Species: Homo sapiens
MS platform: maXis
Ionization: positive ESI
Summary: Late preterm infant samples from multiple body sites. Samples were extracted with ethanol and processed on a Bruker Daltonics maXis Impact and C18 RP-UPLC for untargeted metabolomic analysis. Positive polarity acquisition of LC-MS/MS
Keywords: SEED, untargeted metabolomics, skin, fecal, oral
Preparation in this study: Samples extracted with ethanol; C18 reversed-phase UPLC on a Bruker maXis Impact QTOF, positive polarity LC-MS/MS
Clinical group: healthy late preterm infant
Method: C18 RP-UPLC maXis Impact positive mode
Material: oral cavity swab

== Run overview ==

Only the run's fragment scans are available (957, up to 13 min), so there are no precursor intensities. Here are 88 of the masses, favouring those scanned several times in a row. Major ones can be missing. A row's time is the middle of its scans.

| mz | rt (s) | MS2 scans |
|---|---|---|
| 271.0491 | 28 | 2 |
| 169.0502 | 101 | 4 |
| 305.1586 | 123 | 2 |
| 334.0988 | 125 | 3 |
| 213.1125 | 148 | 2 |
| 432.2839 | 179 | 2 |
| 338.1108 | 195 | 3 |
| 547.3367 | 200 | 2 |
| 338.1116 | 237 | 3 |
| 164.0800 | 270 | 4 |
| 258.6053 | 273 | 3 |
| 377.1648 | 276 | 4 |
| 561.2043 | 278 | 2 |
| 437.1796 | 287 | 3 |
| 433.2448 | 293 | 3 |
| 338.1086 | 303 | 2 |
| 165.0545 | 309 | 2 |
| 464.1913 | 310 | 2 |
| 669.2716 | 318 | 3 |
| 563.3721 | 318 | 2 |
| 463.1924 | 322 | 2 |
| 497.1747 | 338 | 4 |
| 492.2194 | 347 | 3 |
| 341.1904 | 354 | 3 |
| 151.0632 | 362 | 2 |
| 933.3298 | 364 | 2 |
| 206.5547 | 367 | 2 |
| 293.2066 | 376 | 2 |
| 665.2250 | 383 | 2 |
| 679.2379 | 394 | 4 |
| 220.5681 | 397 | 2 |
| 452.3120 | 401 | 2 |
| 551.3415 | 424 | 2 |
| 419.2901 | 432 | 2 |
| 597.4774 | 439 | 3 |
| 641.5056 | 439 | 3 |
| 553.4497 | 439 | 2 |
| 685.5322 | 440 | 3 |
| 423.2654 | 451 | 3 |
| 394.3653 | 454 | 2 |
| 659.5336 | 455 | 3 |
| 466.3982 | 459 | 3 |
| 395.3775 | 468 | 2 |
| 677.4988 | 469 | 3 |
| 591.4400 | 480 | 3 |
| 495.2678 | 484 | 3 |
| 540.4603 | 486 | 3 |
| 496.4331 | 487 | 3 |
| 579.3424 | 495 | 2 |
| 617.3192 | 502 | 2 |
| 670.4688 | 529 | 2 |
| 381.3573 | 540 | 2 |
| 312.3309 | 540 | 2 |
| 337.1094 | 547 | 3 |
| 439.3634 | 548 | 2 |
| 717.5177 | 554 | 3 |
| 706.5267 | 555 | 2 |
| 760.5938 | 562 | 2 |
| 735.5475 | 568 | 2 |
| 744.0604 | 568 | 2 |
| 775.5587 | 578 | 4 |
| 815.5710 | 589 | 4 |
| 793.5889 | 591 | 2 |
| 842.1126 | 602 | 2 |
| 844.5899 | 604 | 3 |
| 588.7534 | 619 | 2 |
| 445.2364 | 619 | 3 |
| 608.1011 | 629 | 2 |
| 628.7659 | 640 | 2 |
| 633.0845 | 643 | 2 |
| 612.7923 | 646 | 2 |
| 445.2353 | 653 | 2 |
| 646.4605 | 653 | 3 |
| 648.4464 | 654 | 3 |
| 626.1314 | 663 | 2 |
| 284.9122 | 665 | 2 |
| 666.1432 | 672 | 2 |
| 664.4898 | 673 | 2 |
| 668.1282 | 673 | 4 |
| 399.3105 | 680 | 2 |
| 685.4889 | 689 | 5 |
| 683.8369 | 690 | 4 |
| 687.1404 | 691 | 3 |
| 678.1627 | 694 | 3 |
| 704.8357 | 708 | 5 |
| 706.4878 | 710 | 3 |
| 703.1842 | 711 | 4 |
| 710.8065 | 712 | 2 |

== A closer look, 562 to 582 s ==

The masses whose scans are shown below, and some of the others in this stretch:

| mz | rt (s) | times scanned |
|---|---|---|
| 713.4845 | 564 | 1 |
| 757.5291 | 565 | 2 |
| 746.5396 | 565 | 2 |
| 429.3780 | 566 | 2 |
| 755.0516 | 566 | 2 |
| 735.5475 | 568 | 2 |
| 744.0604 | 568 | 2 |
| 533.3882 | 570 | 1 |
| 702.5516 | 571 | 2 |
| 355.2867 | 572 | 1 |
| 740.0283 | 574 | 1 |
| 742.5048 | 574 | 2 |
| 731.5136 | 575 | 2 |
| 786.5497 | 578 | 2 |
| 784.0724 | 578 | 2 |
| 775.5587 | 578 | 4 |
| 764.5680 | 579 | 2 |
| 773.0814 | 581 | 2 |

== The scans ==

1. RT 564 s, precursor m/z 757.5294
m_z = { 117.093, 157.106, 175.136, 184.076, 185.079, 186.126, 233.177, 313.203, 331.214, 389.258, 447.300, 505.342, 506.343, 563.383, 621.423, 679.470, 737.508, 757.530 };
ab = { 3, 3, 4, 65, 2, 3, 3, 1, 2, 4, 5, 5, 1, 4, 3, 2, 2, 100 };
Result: Best ion formula, uncertain: C42H75N2NaO6P+. Another ion of the same compound would help confirm this.
Assigned peaks: m/z 757.530 C42H75N2NaO6P+ (precursor); m/z 117.093 C6H13O2+

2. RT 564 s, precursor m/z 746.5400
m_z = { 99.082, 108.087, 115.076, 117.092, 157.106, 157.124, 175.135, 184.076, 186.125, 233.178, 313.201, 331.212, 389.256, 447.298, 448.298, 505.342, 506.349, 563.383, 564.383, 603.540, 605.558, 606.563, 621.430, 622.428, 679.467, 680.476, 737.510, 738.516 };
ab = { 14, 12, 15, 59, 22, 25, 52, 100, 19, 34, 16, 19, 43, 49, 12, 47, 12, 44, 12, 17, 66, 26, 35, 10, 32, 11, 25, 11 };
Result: Tentative formulas, best first: C40H76NO11+, score 0.15.

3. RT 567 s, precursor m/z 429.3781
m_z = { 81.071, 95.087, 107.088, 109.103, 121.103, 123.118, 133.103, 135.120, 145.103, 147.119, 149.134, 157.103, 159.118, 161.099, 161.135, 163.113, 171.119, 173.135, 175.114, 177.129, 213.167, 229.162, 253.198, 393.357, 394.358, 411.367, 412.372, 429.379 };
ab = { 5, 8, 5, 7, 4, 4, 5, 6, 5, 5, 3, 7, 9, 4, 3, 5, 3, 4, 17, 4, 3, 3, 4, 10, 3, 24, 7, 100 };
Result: [M+H]+ of C29H48O2; a weak lead is CCC(CCC(C)C1CCC2C3C(=O)C=C4CC(O)CCC4(C)C3CCC12C)C(C)C or something close to it. Class: Steroids and steroid derivatives.
Assigned peaks: m/z 429.379 C29H49O2+ (precursor); m/z 411.367 C29H47O+ (H2O lost); m/z 393.357 C29H45+ (2 H2O lost); m/z 229.162 C16H21O+; m/z 213.167 C16H21+; m/z 177.129 C12H17O+; m/z 175.114 C12H15O+; m/z 173.135 C13H17+; m/z 171.119 C13H15+; m/z 163.113 C11H15O+; m/z 161.135 C12H17+; m/z 159.118 C12H15+; m/z 157.103 C12H13+; m/z 149.134 C11H17+; m/z 147.119 C11H15+; m/z 145.103 C11H13+; m/z 133.103 C10H13+; m/z 123.118 C9H15+; m/z 121.103 C9H13+; m/z 109.103 C8H13+; m/z 107.088 C8H11+; m/z 95.087 C7H11+; m/z 81.071 C6H9+
Chance of each structure for C29H48O2 [M+H]+: 24% CCC(CCC(C)C1CCC2C3C(=O)C=C4CC(O)CCC4(C)C3CCC12C)C(C)C; 10% 6alpha-hydroxystigmast-4-en-3-one, CCC(CCC(C)C1CCC2C3CC(O)C4=CC(=O)CCC4(C)C3CCC12C)C(C)C; 5% CCC(CCC(C)C1CCC2C3C(C=O)=C4CC(O)CCC4(C)C3CCC12C)C(C)C; 61% not listed

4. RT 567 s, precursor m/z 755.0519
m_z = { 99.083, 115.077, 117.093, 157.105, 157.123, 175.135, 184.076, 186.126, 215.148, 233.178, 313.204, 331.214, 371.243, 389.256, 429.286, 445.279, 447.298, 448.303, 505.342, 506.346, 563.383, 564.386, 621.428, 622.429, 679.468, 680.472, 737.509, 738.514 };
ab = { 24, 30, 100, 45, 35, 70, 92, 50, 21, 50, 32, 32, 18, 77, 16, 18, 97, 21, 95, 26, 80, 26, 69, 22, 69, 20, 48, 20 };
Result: Fragments with one fitting formula: 115.077 C6H11O2+, 99.083 C6H11O+.

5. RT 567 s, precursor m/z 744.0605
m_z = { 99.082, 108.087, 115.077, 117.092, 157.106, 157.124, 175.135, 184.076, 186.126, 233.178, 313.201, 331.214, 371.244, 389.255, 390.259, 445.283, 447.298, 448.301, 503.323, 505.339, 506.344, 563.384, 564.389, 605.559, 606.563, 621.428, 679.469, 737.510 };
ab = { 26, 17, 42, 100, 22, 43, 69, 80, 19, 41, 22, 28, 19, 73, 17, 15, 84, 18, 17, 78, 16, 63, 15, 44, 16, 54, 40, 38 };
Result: Fragments with one fitting formula: 99.082 C6H11O+.

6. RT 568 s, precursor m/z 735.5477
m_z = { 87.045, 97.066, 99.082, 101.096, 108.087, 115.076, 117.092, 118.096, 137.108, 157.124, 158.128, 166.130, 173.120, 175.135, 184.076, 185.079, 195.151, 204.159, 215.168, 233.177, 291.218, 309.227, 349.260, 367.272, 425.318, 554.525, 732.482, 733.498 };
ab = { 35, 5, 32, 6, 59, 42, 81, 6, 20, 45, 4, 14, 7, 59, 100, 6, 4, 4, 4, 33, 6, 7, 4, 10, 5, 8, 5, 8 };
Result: Best ion formula, uncertain: C42H76N2O6P+. This scan alone may not settle the call.
Assigned peaks: m/z 554.525 C38H68NO+ (C4H8NO5P lost); m/z 157.124 C9H17O2+; m/z 117.092 C6H13O2+; m/z 115.076 C6H11O2+; m/z 101.096 C6H13O+; m/z 99.082 C6H11O+; m/z 97.066 C6H9O+; m/z 87.045 C4H7O2+

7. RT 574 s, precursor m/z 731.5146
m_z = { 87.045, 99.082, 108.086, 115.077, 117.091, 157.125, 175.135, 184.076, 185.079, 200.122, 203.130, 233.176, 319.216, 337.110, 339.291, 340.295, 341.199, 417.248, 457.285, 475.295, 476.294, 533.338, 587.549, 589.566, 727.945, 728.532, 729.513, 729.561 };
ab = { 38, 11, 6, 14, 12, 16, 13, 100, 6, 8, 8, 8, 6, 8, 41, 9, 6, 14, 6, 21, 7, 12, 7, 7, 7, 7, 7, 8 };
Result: Fragments with one fitting formula: 99.082 C6H11O+, 87.045 C4H7O2+.

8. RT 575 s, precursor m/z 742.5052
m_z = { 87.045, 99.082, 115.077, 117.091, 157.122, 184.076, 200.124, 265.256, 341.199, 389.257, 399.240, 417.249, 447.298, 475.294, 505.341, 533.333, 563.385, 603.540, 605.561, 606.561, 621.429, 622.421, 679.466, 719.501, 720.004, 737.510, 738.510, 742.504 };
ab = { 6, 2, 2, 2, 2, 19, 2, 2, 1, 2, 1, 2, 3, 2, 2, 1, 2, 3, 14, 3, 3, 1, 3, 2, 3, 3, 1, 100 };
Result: Fragments with one fitting formula: 99.082 C6H11O+, 87.045 C4H7O2+.

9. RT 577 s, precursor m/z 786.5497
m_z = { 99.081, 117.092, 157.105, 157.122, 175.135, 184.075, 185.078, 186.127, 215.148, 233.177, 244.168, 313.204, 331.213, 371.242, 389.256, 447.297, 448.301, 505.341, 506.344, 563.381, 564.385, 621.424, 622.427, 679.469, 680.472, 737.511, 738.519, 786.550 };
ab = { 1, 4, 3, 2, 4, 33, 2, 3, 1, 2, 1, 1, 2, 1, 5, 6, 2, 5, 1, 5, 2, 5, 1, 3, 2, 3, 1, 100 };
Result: Best ion formula, uncertain: C44H78NNaO7P+. Another ion of the same compound would help confirm this.
Assigned peaks: m/z 786.550 C44H78NNaO7P+ (precursor); m/z 233.177 C12H25O4+; m/z 175.135 C9H19O3+; m/z 157.122 C9H17O2+; m/z 117.092 C6H13O2+

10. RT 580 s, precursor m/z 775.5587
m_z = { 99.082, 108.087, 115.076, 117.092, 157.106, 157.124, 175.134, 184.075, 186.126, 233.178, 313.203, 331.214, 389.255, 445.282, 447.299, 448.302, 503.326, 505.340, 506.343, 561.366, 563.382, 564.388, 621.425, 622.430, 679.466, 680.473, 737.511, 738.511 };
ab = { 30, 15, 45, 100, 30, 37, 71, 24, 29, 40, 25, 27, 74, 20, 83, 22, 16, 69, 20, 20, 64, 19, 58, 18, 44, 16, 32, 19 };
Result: No confident match or formula.

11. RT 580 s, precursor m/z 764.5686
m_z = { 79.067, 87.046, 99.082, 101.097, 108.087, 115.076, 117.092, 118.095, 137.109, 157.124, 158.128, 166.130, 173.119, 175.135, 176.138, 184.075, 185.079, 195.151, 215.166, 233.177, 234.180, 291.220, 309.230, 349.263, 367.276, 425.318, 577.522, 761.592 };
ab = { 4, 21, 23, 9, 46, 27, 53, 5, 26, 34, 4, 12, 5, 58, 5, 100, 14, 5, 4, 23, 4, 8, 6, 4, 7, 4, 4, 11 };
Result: A weak lead: PC O-36:6, C44H78NO7P, [M+H]+. This scan alone may not settle the call.
Assigned peaks: m/z 577.522 C37H69O4+ (C7H10NO3P lost); m/z 425.318 C25H46O3P+; m/z 233.177 C12H25O4+; m/z 215.166 C12H23O3+; m/z 175.135 C9H19O3+; m/z 173.119 C9H17O3+; m/z 157.124 C9H17O2+; m/z 117.092 C6H13O2+; m/z 115.076 C6H11O2+; m/z 101.097 C6H13O+; m/z 99.082 C6H11O+; m/z 87.046 C4H7O2+

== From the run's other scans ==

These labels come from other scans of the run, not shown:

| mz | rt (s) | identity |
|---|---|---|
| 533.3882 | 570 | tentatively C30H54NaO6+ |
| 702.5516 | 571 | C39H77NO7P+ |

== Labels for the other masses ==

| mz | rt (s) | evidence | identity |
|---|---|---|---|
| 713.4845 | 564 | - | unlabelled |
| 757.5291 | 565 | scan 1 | tentatively C42H75N2NaO6P+ |
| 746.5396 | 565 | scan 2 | unlabelled |
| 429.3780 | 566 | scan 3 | tentatively CCC(CCC(C)C1CCC2C3C(=O)C=C4CC(O)CCC4(C)C3CCC12C)C(C)C or an isomer, C29H48O2 [M+H]+ |
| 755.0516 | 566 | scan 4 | unlabelled |
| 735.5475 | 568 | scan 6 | tentatively C42H76N2O6P+ |
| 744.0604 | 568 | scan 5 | unlabelled |
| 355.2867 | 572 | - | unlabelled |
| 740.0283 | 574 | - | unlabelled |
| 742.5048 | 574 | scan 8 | unlabelled |
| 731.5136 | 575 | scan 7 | unlabelled |
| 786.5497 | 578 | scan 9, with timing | probably [M+Na]+ of the molecule that gives 764.5680 (tentatively PC O-36:6) |
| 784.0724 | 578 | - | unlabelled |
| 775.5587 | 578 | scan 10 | unlabelled |
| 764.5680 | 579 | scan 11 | tentatively PC O-36:6, C44H78NO7P [M+H]+ |
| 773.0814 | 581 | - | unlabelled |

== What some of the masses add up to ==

- At 579 s, 2 masses probably come from one molecule, tentatively PC O-36:6 (C44H78NO7P): 764.5680 [M+H]+ and 786.5497 [M+Na]+.